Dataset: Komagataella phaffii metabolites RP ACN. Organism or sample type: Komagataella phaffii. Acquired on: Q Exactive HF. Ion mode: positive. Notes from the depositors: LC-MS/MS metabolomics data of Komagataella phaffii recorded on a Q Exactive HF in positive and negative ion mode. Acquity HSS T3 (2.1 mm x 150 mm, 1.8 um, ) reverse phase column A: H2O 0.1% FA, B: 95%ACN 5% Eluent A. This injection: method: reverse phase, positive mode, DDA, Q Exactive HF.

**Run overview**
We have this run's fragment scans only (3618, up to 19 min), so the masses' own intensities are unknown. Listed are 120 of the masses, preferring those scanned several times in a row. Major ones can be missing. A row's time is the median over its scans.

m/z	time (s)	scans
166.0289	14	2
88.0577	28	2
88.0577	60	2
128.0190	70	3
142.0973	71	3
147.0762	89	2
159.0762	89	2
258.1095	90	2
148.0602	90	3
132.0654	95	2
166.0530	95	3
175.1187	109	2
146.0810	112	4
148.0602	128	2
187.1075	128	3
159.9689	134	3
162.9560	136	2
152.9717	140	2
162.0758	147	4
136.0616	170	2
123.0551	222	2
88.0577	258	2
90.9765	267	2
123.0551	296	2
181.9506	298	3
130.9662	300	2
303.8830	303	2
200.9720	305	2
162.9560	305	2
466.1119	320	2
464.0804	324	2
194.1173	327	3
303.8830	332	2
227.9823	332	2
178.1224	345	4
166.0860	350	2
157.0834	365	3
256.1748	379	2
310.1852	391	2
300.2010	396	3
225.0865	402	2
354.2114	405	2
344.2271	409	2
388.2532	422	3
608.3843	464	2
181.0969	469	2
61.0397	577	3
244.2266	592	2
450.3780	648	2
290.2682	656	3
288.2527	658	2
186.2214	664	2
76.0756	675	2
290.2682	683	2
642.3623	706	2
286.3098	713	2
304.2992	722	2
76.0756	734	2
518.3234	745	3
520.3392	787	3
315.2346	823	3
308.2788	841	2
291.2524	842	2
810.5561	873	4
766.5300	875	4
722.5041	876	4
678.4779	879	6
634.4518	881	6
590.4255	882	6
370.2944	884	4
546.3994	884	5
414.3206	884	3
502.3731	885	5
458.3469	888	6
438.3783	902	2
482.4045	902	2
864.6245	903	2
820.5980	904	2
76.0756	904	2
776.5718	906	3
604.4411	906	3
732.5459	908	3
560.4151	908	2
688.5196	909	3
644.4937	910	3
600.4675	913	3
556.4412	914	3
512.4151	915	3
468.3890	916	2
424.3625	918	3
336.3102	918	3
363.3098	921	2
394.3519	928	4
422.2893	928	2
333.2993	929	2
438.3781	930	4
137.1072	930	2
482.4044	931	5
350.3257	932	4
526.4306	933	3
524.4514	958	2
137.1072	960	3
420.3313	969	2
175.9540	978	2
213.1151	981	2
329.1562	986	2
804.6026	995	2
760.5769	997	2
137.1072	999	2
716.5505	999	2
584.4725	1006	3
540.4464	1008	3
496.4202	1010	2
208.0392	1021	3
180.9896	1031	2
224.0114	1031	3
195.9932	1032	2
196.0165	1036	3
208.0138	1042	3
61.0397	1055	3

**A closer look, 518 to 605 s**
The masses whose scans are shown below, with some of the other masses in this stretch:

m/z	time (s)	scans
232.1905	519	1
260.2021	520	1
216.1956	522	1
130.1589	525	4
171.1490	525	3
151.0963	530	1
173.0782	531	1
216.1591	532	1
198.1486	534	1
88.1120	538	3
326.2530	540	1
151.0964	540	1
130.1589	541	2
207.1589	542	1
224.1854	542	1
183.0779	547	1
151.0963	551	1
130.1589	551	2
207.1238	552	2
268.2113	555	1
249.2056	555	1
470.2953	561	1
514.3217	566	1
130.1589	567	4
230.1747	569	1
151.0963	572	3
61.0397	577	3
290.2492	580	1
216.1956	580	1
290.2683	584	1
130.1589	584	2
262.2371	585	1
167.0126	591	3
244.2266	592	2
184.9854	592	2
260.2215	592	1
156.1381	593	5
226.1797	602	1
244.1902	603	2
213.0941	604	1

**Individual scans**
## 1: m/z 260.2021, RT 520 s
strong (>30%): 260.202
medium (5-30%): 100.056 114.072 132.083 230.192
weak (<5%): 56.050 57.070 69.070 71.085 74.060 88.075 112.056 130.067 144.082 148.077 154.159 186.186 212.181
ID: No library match. No formula scored well. Mass differences fit CH2O to 230.192. Low-mass fragments fit 154.159 C10H20N+, 88.075 C4H10NO+, 74.060 C3H8NO+, 71.085 C5H11+, 69.070 C5H9+, 57.070 C4H9+, 56.050 C3H6N+.

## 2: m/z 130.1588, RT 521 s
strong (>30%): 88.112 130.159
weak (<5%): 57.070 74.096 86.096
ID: Ion formula C8H20N+; adduct and structure open.
Peak assignments:
- 130.159 = precursor
- 88.112 = C5H14N+
- 74.096 = C4H12N+

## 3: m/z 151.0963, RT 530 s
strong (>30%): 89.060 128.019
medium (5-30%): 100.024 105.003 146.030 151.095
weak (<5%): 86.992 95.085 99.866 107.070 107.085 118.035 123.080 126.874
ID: Ion C6H15O4+, likely [M+H]+ of C6H14O4; structure open.
Peak assignments:
- 107.070 = C4H11O3+
- 89.060 = C4H9O2+
Chance of each structure for C6H14O4 [M+H]+:
- Triethylene glycol, OCCOCCOCCO: 0.58
- not listed: 0.42

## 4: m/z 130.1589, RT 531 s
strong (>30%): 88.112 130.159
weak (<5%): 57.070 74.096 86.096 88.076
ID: Ion formula C8H20N+; adduct and structure open. Class: Organonitrogen compounds.
Peak assignments:
- 130.159 = precursor
- 88.112 = C5H14N+
- 74.096 = C4H12N+

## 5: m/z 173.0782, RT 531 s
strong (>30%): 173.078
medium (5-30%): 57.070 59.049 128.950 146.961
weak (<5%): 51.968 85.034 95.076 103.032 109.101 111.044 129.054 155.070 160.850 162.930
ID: Ion formula C6H14NaO4+; adduct and structure open. Another ion of the same compound would help confirm this.

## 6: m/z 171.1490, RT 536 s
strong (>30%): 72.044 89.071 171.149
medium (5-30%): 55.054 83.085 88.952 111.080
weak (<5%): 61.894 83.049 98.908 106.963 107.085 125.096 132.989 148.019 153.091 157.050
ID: Ion C9H19N2O+, likely [M+H]+ of C9H18N2O; structure open.
Peak assignments:
- 171.149 = precursor
- 125.096 = C8H13O+
- 111.080 = C7H11O+
- 89.071 = C3H9N2O+
- 83.085 = C6H11+
- 72.044 = C3H6NO+
- 55.054 = C4H7+
Chance of each structure for C9H18N2O [M+H]+:
- 3-Cyclohexyl-1,1-dimethylurea, CN(C)C(=O)NC1CCCCC1: 0.33
- not listed: 0.67

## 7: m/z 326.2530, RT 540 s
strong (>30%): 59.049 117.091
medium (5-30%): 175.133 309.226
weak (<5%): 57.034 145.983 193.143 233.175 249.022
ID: Likely PPG (5), CC(O)COC(C)COC(C)COC(C)COC(C)CO (C15H32O6, [M+NH4]+).
Peak assignments:
- 309.226 = C15H33O6+
- 233.175 = C12H25O4+
- 193.143 = C9H21O4+
- 175.133 = C9H19O3+
- 117.091 = C6H13O2+
- 59.049 = C3H7O+
- 57.034 = C3H5O+
Chance of each structure for C15H32O6 [M+NH4]+:
- PPG (5), CC(O)COC(C)COC(C)COC(C)COC(C)CO: 0.71
- OCCCOCCCOCCCOCCCOCCCO: 0.09
- CC(O)COCC(C)OC(C)COCC(C)OC(C)CO: 0.03
- not listed: 0.17

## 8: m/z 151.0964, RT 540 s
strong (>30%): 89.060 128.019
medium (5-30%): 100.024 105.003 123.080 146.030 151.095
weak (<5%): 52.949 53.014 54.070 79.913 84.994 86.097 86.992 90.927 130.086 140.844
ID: Ion formula C6H15O4+; adduct and structure open. Possibly formed in the source.
Peak assignments:
- 151.095 = precursor
- 89.060 = C4H9O2+

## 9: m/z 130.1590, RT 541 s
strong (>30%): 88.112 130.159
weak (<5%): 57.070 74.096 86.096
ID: Ion formula C8H20N+; adduct and structure open. Class: Organonitrogen compounds.
Peak assignments:
- 130.159 = precursor
- 88.112 = C5H14N+
- 74.096 = C4H12N+

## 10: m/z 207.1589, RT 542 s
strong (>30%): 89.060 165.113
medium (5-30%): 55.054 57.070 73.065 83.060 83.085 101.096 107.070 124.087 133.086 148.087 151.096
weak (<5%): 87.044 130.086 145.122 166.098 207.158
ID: Likely Triethylene glycol monobutyl ether, CCCCOCCOCCOCCO (C10H22O4, [M+H]+).
Peak assignments:
- 207.158 = precursor
- 151.096 = C6H15O4+
- 145.122 = C8H17O2+
- 133.086 = C6H13O3+
- 107.070 = C4H11O3+
- 101.096 = C6H13O+
- 89.060 = C4H9O2+
- 83.085 = C6H11+
- 73.065 = C4H9O+
- 57.070 = C4H9+
- 55.054 = C4H7+
Chance of each structure for C10H22O4 [M+H]+:
- Triethylene glycol monobutyl ether, CCCCOCCOCCOCCO: 0.87
- not listed: 0.13

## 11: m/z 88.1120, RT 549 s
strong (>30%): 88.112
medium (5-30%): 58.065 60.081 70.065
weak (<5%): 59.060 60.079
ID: Ion C5H14N+, likely [M+H]+ of C5H13N; structure open.

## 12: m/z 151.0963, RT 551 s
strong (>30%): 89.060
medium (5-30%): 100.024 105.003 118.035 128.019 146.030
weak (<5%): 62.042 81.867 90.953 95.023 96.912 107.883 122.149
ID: Ion C6H15O4+, likely [M+H]+ of C6H14O4; structure open.
Peak assignments:
- 89.060 = C4H9O2+
Chance of each structure for C6H14O4 [M+H]+:
- Triethylene glycol, OCCOCCOCCO: 0.57
- not listed: 0.43

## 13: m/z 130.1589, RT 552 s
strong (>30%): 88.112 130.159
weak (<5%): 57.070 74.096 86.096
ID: Ion formula C8H20N+; adduct and structure open. Class: Organonitrogen compounds.
Peak assignments:
- 130.159 = precursor
- 88.112 = C5H14N+
- 74.096 = C4H12N+

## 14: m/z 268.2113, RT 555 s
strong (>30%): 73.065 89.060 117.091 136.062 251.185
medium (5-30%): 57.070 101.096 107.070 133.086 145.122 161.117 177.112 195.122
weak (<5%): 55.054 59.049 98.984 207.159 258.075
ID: Ion C12H30NO5+, likely [M+NH4]+ of C12H26O5; structure open.
Peak assignments:
- 251.185 = C12H27O5+
- 195.122 = C8H19O5+
- 145.122 = C8H17O2+
- 133.086 = C6H13O3+
- 117.091 = C6H13O2+
- 107.070 = C4H11O3+
- 101.096 = C6H13O+
- 89.060 = C4H9O2+
- 73.065 = C4H9O+
- 57.070 = C4H9+
Chance of each structure for C12H26O5 [M+NH4]+:
- Tetraethyleneglycol monobutyl ether, CCCCOCCOCCOCCOCCO: 0.10
- 3,6,9,12,15-Pentaoxaheptadecane, CCOCCOCCOCCOCCOCC: 0.05
- not listed: 0.85

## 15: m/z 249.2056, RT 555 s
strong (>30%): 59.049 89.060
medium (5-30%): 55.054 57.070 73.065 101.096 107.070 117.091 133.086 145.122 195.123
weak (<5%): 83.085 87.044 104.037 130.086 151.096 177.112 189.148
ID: Ion C13H29O4+, likely [M+H]+ of C13H28O4; structure open.
Peak assignments:
- 177.112 = C8H17O4+
- 145.122 = C8H17O2+
- 133.086 = C6H13O3+
- 117.091 = C6H13O2+
- 107.070 = C4H11O3+
- 101.096 = C6H13O+
- 89.060 = C4H9O2+
- 83.085 = C6H11+
- 73.065 = C4H9O+
- 59.049 = C3H7O+
- 57.070 = C4H9+
- 55.054 = C4H7+
Chance of each structure for C13H28O4 [M+H]+:
- 1-[2-[2-(2-propoxyethoxy)ethoxy]ethoxy]butane, CCCCOCCOCCOCCOCCC: 0.10
- not listed: 0.90

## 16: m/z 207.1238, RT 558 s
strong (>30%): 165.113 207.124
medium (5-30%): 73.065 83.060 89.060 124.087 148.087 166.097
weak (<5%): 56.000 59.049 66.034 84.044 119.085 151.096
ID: Ion C10H15N4O+, likely [M+H]+ of C10H14N4O; structure open.
Peak assignments:
- 207.124 = precursor
- 166.097 = C8H12N3O+
- 165.113 = C8H13N4+
- 148.087 = C8H10N3+
- 124.087 = C6H10N3+
- 83.060 = C4H7N2+
- 73.065 = C4H9O+

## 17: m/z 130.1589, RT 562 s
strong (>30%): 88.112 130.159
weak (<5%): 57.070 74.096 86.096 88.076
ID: Ion formula C8H20N+; adduct and structure open. Class: Organonitrogen compounds.
Peak assignments:
- 130.159 = precursor
- 88.112 = C5H14N+
- 74.096 = C4H12N+

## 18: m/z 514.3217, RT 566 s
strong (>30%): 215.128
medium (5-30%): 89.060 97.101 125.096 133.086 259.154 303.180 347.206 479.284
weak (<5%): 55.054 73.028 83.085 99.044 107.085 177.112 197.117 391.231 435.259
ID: Ion C23H48NO11+, likely [M+NH4]+ of C23H44O11; structure open.
Peak assignments:
- 479.284 = C23H43O10+
- 259.154 = C13H23O5+
- 215.128 = C11H19O4+
- 133.086 = C6H13O3+
- 125.096 = C8H13O+
- 97.101 = C7H13+
- 89.060 = C4H9O2+
Chance of each structure for C23H44O11 [M+NH4]+:
- O=C(O)CCCCCCCC(=O)OCCOCCOCCOCCOCCOCCOCCO (in silico): 0.15
- O=C(CCCCCCCC(=O)OCCOCCOCCOCCO)OCCOCCOCCO (in silico): 0.07
- not listed: 0.78

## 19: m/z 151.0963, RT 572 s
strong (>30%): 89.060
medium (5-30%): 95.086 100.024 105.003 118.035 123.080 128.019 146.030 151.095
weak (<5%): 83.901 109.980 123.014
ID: Ion C6H15O4+, likely [M+H]+ of C6H14O4; structure open.
Peak assignments:
- 151.095 = precursor
- 89.060 = C4H9O2+
Chance of each structure for C6H14O4 [M+H]+:
- Triethylene glycol, OCCOCCOCCO: 0.58
- not listed: 0.42

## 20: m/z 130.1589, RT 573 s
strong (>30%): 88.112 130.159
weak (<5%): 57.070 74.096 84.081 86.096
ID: Ion formula C8H20N+; adduct and structure open. Class: Organonitrogen compounds.
Peak assignments:
- 130.159 = precursor
- 88.112 = C5H14N+

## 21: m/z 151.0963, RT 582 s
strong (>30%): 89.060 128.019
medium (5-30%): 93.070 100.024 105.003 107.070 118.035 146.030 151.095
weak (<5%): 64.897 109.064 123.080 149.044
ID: Ion C6H15O4+, likely [M+H]+ of C6H14O4; structure open. Class: Organooxygen compounds.
Peak assignments:
- 151.095 = precursor
- 107.070 = C4H11O3+
- 89.060 = C4H9O2+
Chance of each structure for C6H14O4 [M+H]+:
- Triethylene glycol, OCCOCCOCCO: 0.58
- not listed: 0.42

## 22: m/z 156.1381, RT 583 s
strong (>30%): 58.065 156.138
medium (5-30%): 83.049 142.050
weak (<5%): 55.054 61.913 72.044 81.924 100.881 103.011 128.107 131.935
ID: Likely Triacetonamine, CC1(C)CC(=O)CC(C)(C)N1 (C9H17NO, [M+H]+).
Peak assignments:
- 156.138 = precursor
- 128.107 = C7H14NO+
- 83.049 = C5H7O+
- 58.065 = C3H8N+
Chance of each structure for C9H17NO [M+H]+:
- Triacetonamine, CC1(C)CC(=O)CC(C)(C)N1: 0.80
- not listed: 0.20

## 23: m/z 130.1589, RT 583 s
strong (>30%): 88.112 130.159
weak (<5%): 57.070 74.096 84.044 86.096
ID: Ion formula C8H20N+; adduct and structure open. Class: Organonitrogen compounds.
Peak assignments:
- 130.159 = precursor
- 88.112 = C5H14N+
- 74.096 = C4H12N+

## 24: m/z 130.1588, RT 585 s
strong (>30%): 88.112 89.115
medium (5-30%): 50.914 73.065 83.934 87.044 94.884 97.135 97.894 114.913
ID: Ion formula C8H20N+; adduct and structure open. Some main peaks are unassigned, so the spectrum may be mixed.

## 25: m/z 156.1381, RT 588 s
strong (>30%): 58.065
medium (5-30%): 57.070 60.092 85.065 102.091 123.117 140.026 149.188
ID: Tentatively Triacetonamine, CC1(C)CC(=O)CC(C)(C)N1 (C9H17NO, [M+H]+).
Peak assignments:
- 102.091 = C5H12NO+
- 85.065 = C5H9O+
- 58.065 = C3H8N+
- 57.070 = C4H9+
Chance of each structure for C9H17NO [M+H]+:
- Triacetonamine, CC1(C)CC(=O)CC(C)(C)N1: 0.64
- not listed: 0.36

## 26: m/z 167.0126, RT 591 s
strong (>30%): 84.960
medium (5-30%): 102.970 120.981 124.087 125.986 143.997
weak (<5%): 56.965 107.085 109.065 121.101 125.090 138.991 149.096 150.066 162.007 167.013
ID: Reads as inorganic or metal-containing ion.

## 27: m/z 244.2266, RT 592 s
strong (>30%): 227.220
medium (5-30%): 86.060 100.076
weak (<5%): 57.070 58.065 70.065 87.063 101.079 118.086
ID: Ion C14H30NO2+, likely [M+H]+ of C14H29NO2; structure open. Some main peaks are unassigned, so the spectrum may be mixed.

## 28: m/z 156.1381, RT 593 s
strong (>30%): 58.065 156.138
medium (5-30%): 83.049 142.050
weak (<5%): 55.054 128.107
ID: Likely Triacetonamine, CC1(C)CC(=O)CC(C)(C)N1 (C9H17NO, [M+H]+).
Peak assignments:
- 156.138 = precursor
- 128.107 = C7H14NO+
- 83.049 = C5H7O+
- 58.065 = C3H8N+
Chance of each structure for C9H17NO [M+H]+:
- Triacetonamine, CC1(C)CC(=O)CC(C)(C)N1: 0.80
- not listed: 0.20

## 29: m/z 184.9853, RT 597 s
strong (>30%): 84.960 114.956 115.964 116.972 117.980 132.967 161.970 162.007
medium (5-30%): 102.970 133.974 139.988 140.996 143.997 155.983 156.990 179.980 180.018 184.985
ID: Reads as inorganic or metal-containing ion.

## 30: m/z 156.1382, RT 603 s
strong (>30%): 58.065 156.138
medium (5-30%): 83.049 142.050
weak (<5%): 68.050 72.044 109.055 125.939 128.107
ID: Likely Triacetonamine, CC1(C)CC(=O)CC(C)(C)N1 (C9H17NO, [M+H]+).
Peak assignments:
- 156.138 = precursor
- 128.107 = C7H14NO+
- 83.049 = C5H7O+
- 58.065 = C3H8N+
Chance of each structure for C9H17NO [M+H]+:
- Triacetonamine, CC1(C)CC(=O)CC(C)(C)N1: 0.80
- not listed: 0.20

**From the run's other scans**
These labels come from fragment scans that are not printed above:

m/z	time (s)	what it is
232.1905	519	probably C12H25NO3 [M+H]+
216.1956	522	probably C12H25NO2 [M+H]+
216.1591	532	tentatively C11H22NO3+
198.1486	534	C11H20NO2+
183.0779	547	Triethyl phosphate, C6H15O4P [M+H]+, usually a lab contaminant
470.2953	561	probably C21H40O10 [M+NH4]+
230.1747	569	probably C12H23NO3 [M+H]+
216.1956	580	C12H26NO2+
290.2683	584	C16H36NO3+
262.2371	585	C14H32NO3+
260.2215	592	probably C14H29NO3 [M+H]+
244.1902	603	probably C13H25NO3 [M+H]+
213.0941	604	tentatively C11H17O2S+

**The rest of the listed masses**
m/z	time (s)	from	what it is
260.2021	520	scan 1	unknown
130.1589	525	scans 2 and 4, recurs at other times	C8H20N+ (perhaps background, or a peak's tail)
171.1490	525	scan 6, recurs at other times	probably C9H18N2O [M+H]+ (perhaps background, or a peak's tail)
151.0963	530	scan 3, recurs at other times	probably C6H14O4 [M+H]+ (perhaps background, or a peak's tail)
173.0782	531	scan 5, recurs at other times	probably C6H14NaO4+ (perhaps background, or a peak's tail)
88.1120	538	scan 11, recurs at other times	probably C5H13N [M+H]+ (perhaps background, or a peak's tail)
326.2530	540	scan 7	likely PPG (5), C15H32O6 [M+NH4]+, usually a lab contaminant
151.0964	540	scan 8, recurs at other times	C6H15O4+ (perhaps background, or a peak's tail)
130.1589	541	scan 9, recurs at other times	C8H20N+ (perhaps background, or a peak's tail)
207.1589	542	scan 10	likely Triethylene glycol monobutyl ether, C10H22O4 [M+H]+, usually a lab contaminant
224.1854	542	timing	probably [M+NH4]+ of the molecule that gives 207.1589 (likely Triethylene glycol monobutyl ether), usually a lab contaminant
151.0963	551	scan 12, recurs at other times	probably C6H14O4 [M+H]+ (perhaps background, or a peak's tail)
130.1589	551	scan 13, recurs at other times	C8H20N+ (perhaps background, or a peak's tail)
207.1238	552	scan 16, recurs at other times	probably C10H14N4O [M+H]+ (perhaps background, or a peak's tail)
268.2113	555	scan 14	probably C12H26O5 [M+NH4]+
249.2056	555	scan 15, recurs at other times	probably C13H28O4 [M+H]+ (perhaps background, or a peak's tail)
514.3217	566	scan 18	probably C23H44O11 [M+NH4]+
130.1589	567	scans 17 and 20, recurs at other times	C8H20N+ (perhaps background, or a peak's tail)
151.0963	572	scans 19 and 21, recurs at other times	probably C6H14O4 [M+H]+ (perhaps background, or a peak's tail)
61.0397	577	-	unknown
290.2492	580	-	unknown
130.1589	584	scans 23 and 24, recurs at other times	C8H20N+ (perhaps background, or a peak's tail)
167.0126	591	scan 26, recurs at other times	probably an inorganic or metal-containing ion (perhaps background, or a peak's tail)
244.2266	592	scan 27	probably C14H29NO2 [M+H]+ (the spectrum may be mixed)
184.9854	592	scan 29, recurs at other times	probably an inorganic or metal-containing ion (perhaps background, or a peak's tail)
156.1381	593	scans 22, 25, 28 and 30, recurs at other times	likely Triacetonamine, C9H17NO [M+H]+, usually a lab contaminant (perhaps background, or a peak's tail)
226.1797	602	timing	probably [M+H-H2O]+ of the molecule that gives 244.1902 (C13H25NO3)

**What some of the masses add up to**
- At 542 s, 2 masses probably come from one molecule, likely Triethylene glycol monobutyl ether (C10H22O4), usually a lab contaminant: 207.1589 [M+H]+ and 224.1854 [M+NH4]+.
- At 603 s, 2 masses probably come from one molecule, C13H25NO3: 244.1902 [M+H]+ and 226.1797 [M+H-H2O]+.